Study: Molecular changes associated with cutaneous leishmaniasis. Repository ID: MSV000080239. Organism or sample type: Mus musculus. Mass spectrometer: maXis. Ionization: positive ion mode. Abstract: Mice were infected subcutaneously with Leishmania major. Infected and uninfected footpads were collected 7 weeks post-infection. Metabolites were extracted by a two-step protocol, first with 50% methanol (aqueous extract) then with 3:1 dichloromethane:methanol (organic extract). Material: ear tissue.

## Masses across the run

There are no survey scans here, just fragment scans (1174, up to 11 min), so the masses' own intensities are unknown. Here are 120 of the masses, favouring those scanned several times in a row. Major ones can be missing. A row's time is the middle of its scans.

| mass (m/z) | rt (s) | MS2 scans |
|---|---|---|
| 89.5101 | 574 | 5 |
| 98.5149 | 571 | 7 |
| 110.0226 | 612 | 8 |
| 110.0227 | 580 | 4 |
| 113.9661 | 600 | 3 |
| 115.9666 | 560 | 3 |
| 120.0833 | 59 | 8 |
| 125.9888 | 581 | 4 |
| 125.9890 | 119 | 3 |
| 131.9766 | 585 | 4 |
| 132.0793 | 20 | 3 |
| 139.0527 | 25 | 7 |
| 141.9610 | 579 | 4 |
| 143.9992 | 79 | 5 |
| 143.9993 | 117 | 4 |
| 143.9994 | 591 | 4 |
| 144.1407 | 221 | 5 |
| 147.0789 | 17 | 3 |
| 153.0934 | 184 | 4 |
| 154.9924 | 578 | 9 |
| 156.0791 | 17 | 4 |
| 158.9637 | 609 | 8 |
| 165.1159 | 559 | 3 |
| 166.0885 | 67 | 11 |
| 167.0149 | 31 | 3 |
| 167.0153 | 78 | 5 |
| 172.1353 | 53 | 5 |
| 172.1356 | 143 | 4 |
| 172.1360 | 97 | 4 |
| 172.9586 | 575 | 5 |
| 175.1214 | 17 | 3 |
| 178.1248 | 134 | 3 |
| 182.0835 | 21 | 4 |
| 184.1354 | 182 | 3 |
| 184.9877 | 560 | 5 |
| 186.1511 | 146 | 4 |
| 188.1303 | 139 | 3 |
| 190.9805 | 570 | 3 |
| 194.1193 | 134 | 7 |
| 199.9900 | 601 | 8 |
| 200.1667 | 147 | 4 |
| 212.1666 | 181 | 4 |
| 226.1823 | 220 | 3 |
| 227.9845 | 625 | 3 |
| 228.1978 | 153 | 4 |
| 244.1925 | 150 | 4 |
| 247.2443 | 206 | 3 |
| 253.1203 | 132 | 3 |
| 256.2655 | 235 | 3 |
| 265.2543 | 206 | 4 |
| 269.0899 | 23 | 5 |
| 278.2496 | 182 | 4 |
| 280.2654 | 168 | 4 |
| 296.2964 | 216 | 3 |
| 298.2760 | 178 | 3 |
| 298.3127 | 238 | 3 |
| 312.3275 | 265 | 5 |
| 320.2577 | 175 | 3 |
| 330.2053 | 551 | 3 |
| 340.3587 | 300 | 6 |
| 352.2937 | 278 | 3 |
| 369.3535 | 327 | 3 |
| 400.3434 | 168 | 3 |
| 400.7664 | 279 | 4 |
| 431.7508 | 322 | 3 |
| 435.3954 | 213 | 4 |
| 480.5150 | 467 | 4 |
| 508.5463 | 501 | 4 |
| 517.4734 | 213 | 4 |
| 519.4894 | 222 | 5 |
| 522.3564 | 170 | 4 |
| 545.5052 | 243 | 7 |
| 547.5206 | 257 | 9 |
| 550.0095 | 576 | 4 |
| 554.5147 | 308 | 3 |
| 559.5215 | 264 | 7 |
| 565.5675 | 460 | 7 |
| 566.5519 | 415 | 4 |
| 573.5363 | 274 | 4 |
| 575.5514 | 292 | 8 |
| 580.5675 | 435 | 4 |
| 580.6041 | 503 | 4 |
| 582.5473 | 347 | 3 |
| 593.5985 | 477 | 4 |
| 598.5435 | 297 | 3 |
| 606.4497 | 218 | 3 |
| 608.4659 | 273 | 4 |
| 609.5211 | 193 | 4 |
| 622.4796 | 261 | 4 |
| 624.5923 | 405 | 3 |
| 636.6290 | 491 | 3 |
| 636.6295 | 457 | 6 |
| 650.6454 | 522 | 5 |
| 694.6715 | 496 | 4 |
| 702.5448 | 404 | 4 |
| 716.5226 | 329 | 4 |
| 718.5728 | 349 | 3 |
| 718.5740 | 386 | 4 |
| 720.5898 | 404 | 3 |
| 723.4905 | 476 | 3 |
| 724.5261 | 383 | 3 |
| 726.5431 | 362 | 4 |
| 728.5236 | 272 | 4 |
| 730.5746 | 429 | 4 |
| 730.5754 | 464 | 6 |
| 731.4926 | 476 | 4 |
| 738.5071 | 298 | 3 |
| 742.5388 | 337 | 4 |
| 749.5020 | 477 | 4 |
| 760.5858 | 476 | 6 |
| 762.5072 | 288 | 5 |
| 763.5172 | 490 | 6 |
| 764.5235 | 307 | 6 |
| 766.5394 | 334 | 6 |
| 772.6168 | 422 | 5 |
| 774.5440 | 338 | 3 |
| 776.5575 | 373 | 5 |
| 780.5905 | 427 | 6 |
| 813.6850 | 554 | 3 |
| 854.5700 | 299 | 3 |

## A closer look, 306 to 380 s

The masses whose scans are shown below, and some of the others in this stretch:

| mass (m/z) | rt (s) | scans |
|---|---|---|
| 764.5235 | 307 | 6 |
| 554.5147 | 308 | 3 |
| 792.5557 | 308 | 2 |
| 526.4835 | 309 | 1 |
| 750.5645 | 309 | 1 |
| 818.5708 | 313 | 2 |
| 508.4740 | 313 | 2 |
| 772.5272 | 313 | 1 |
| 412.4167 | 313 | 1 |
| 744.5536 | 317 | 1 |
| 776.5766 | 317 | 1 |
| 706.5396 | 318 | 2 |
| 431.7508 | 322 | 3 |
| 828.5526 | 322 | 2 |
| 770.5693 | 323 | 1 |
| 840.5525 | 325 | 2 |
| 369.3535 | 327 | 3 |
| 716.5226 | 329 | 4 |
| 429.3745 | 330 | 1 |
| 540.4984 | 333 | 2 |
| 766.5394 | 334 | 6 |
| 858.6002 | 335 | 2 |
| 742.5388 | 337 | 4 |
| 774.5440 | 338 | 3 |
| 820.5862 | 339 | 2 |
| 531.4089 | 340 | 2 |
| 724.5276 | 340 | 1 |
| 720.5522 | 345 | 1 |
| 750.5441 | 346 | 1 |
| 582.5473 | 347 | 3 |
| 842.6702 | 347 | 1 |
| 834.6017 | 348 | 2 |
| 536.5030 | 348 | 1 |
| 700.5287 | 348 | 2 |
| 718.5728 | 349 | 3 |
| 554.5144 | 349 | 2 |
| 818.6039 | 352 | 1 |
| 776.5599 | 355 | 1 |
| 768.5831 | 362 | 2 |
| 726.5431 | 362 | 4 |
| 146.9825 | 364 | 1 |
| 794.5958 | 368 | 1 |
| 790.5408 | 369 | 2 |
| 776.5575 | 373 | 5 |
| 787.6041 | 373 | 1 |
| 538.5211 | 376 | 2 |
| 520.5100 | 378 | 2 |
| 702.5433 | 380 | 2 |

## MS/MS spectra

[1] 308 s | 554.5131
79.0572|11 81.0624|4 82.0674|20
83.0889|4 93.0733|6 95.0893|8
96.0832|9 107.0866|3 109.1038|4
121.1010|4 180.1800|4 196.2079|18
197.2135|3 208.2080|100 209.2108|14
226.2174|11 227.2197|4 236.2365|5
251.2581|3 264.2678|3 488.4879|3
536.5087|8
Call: C34H68NO4+; most likely C34H67NO4 as [M+H]+. No structure assigned. Estimated probability 0.96.
Assigned peaks:
- 121.1010 C9H13+
- 196.2079 C13H26N+
- 208.2080 C14H26N+
- 226.2174 C14H28NO+
- 236.2365 C16H30N+
- 536.5087 C34H66NO3+

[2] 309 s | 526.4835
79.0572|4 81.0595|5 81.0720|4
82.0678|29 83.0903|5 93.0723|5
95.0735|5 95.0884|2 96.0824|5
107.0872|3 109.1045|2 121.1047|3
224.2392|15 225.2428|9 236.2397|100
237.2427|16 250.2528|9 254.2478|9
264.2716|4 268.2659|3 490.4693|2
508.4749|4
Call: Composition C32H64NO4+; not identified further. Estimated probability 0.93.
Assigned peaks:
- 96.0824 C6H10N+
- 224.2392 C15H30N+
- 236.2397 C16H30N+
- 250.2528 C17H32N+
- 254.2478 C16H32NO+
- 264.2716 C18H34N+

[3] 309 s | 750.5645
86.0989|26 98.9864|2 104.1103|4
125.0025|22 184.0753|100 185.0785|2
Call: Composition C40H81NO9P+; not identified further. Estimated probability 1.00. Class: Glycerophospholipids.

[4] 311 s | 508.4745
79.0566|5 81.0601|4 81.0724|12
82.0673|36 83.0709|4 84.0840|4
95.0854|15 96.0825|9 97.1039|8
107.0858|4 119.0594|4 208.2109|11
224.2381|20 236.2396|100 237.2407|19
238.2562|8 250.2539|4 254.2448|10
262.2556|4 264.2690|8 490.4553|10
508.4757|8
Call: Composition C32H62NO3+; not identified further. Estimated probability 0.99.
Assigned peaks:
- 95.0854 C7H11+
- 96.0825 C6H10N+
- 224.2381 C15H30N+
- 236.2396 C16H30N+
- 250.2539 C17H32N+
- 262.2556 C18H32N+
- 264.2690 C18H34N+
- 508.4757 C32H62NO3+ precursor

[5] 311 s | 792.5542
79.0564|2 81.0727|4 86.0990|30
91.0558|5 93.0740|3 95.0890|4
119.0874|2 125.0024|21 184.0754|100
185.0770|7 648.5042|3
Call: Formula only (level 4): ion C45H79NO8P+; adduct uncertain.
Assigned peaks:
- 91.0558 C7H7+

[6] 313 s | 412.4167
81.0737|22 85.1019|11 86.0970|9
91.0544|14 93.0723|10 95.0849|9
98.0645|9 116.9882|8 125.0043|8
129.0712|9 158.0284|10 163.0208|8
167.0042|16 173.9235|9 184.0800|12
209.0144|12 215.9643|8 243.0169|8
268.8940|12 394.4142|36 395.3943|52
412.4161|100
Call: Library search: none. No confident formula. Fragments with one fitting formula: 86.0970 C5H12N+, 85.1019 C6H13+.

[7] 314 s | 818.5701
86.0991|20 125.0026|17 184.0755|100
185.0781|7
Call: Composition C47H81NO8P+; not identified further. Estimated probability 0.94. Class: Glycerophospholipids.

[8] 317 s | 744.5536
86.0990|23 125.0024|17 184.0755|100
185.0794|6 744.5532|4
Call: Composition C41H79NO8P+; not identified further. Estimated probability 0.99.

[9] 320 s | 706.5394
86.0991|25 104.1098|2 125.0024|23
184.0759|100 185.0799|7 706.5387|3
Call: phosphatidylcholine; PC 30:0; C38H76NO8P; [M+H]+. Sum composition; the individual chains are not resolved.
Assigned peaks:
- 184.0759 C12H10NO+
- 706.5387 C38H77NO8P+ precursor

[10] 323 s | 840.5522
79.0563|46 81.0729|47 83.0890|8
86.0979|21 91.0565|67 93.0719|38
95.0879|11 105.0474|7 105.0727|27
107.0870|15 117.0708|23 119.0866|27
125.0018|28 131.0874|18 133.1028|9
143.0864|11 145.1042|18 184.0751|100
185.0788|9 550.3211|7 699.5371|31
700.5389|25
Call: Composition C49H79NO8P+; not identified further. Estimated probability 0.99.
Assigned peaks:
- 86.0979 C5H12N+
- 107.0870 C8H11+
- 117.0708 C9H9+
- 119.0866 C9H11+
- 131.0874 C10H11+
- 133.1028 C10H13+
- 143.0864 C11H11+
- 699.5371 C47H71O4+
- 700.5389 C43H75NO4P+

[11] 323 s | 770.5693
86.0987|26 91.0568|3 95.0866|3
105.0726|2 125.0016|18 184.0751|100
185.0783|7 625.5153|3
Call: Composition C43H81NO8P+; not identified further. Estimated probability 1.00.
Assigned peaks:
- 125.0016 C2H6O4P+

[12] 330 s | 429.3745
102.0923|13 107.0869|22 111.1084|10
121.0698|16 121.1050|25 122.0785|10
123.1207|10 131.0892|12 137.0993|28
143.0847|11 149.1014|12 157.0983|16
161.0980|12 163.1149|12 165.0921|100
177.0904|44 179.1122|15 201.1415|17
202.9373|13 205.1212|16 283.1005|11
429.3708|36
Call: Tentative composition C29H49O2+.

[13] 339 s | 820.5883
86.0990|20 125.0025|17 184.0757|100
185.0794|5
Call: Composition C47H83NO8P+; not identified further. Estimated probability 0.99.
Assigned peaks:
- 184.0757 C12H10NO+

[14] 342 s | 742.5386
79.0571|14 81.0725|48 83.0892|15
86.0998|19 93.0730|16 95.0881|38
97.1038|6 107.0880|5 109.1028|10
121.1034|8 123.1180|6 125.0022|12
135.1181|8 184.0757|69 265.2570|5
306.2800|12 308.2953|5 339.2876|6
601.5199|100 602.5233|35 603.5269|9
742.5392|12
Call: Composition C41H77NO8P+; not identified further. Estimated probability 1.00.
Assigned peaks:
- 109.1028 C8H13+
- 123.1180 C9H15+
- 135.1181 C10H15+
- 184.0757 C12H10NO+
- 306.2800 C20H36NO+
- 308.2953 C20H38NO+
- 339.2876 C21H39O3+
- 601.5199 C39H69O4+
- 742.5392 C41H77NO8P+ precursor

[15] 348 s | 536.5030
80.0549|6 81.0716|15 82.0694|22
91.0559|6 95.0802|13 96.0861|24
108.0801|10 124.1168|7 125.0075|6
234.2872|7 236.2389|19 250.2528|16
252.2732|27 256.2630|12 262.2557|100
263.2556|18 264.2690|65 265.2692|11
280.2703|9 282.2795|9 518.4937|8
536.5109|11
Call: Lipid: Cer 34:2;O2 (C34H65NO3, [M+H]+). Sum composition; the individual chains are not resolved.
Assigned peaks:
- 81.0716 C6H9+
- 91.0559 C7H7+
- 108.0801 C7H10N+
- 236.2389 C16H30N+
- 250.2528 C17H32N+
- 256.2630 C16H34NO+
- 262.2557 C18H32N+
- 264.2690 C18H34N+
- 282.2795 C18H36NO+
- 518.4937 C34H64NO2+
- 536.5109 C34H66NO3+ precursor

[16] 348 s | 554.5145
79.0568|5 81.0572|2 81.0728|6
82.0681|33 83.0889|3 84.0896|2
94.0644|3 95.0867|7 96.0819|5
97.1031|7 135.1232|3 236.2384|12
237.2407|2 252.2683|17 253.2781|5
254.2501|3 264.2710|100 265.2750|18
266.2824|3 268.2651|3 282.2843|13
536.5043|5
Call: C34H68NO4+; most likely C34H67NO4 as [M+H]+. No structure assigned. Estimated probability 0.91.
Assigned peaks:
- 95.0867 C7H11+
- 96.0819 C6H10N+
- 236.2384 C16H30N+
- 252.2683 C17H34N+
- 264.2710 C18H34N+
- 536.5043 C34H66NO3+

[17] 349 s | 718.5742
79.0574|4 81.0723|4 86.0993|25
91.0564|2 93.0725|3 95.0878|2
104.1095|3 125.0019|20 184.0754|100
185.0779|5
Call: ether phosphatidylcholine; PC O-32:1; C40H80NO7P; [M+H]+. Only the total of carbons and double bonds is known.

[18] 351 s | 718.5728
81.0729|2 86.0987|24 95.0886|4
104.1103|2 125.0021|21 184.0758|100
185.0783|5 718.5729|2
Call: ether phosphatidylcholine; PC O-32:1; C40H80NO7P; [M+H]+.
Assigned peaks:
- 184.0758 C12H10NO+
- 718.5729 C40H81NO7P+ precursor

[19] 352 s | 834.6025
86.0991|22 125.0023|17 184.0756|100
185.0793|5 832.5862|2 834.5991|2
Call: [M+H]+ of PC 40:6, C48H84NO8P (rule-based lipid annotation). Only the total of carbons and double bonds is known.
Assigned peaks:
- 184.0756 C12H10NO+
- 834.5991 C48H85NO8P+ precursor

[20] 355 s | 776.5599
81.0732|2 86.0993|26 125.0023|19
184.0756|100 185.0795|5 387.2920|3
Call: Composition C45H79NO7P+; not identified further. Estimated probability 0.98.

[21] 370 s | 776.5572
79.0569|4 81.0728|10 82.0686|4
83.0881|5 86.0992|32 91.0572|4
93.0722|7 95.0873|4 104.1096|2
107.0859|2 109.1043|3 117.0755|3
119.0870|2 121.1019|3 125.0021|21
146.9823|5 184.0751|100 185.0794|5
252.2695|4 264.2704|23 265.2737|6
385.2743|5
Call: Tentative composition C45H79NO7P+.
Assigned peaks:
- 95.0873 C7H11+
- 252.2695 C17H34N+
- 264.2704 C18H34N+

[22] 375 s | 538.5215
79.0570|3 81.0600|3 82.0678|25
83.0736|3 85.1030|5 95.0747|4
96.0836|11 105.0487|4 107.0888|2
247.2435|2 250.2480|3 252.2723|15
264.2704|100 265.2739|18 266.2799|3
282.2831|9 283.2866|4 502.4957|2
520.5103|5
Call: The fragments point to ceramide: Cer 18:1;O2/16:0, C34H67NO3, [M+H]+. Double-bond positions are not determined.
Assigned peaks:
- 85.1030 C6H13+
- 264.2704 C18H34N+
- 520.5103 C34H66NO2+

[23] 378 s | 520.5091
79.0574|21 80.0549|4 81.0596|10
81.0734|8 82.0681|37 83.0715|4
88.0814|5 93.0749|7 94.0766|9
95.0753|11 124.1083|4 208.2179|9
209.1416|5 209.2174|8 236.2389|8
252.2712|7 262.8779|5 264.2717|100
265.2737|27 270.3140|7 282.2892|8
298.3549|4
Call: Comes out with scan 22, and together they fit one molecule, C34H67NO3, as [M+H]+ there and [M+H-H2O]+ here. Level 3: Cer 18:1;O2/16:0 | C34H67NO3 | [M+H-H2O]+.
Assigned peaks:
- 236.2389 C16H30N+
- 252.2712 C17H34N+
- 264.2717 C18H34N+
- 270.3140 C18H40N+

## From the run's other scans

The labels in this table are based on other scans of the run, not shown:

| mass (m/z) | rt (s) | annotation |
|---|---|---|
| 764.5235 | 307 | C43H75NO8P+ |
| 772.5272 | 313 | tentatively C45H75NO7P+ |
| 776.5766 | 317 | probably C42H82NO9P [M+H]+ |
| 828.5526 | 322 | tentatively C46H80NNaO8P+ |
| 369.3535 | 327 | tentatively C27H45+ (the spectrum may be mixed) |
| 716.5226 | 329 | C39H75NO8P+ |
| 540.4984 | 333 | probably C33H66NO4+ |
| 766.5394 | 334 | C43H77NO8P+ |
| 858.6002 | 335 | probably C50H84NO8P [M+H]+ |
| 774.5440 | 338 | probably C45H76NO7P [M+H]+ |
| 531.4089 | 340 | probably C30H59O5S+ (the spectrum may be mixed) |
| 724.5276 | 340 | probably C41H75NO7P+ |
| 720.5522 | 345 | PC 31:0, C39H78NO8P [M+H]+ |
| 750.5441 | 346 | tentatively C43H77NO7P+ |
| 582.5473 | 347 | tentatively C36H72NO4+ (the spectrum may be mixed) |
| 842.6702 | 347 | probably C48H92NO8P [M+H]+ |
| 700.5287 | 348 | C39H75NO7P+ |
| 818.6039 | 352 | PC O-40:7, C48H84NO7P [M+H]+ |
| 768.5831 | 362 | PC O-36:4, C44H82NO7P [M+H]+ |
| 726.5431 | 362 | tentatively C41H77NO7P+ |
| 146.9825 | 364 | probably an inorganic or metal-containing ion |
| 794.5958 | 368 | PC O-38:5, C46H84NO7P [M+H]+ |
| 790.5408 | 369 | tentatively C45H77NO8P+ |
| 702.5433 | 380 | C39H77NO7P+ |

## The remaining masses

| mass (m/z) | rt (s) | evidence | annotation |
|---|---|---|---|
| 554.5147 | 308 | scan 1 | probably C34H67NO4 [M+H]+ |
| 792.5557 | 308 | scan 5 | C45H79NO8P+ |
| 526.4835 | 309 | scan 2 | C32H64NO4+ |
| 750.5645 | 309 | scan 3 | C40H81NO9P+ |
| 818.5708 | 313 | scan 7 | C47H81NO8P+ |
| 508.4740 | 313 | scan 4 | C32H62NO3+ |
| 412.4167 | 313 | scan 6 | unassigned |
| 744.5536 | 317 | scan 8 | C41H79NO8P+ |
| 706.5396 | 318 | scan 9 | PC 30:0, C38H76NO8P [M+H]+ |
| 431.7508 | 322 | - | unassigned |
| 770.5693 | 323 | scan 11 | C43H81NO8P+ |
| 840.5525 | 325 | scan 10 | C49H79NO8P+ |
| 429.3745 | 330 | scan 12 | tentatively C29H49O2+ |
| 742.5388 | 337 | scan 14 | C41H77NO8P+ |
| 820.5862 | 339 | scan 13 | C47H83NO8P+ |
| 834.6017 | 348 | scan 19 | PC 40:6, C48H84NO8P [M+H]+ |
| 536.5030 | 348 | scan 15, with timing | Cer 34:2;O2, C34H65NO3 [M+H]+, though it may just be [M+H-H2O]+ of the molecule that gives 554.5144 (C34H67NO4) |
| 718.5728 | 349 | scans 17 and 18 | PC O-32:1, C40H80NO7P [M+H]+ |
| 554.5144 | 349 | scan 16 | probably C34H67NO4 [M+H]+ |
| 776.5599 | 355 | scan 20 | C45H79NO7P+ |
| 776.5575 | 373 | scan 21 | tentatively C45H79NO7P+ |
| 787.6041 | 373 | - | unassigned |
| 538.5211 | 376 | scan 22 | Cer 18:1;O2/16:0, C34H67NO3 [M+H]+ |
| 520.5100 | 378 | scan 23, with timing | probably [M+H-H2O]+ of the molecule that gives 538.5211 (Cer 18:1;O2/16:0) |

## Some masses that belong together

- At 376 s, 2 masses probably come from one molecule, Cer 18:1;O2/16:0 (C34H67NO3): 538.5211 [M+H]+ and 520.5100 [M+H-H2O]+.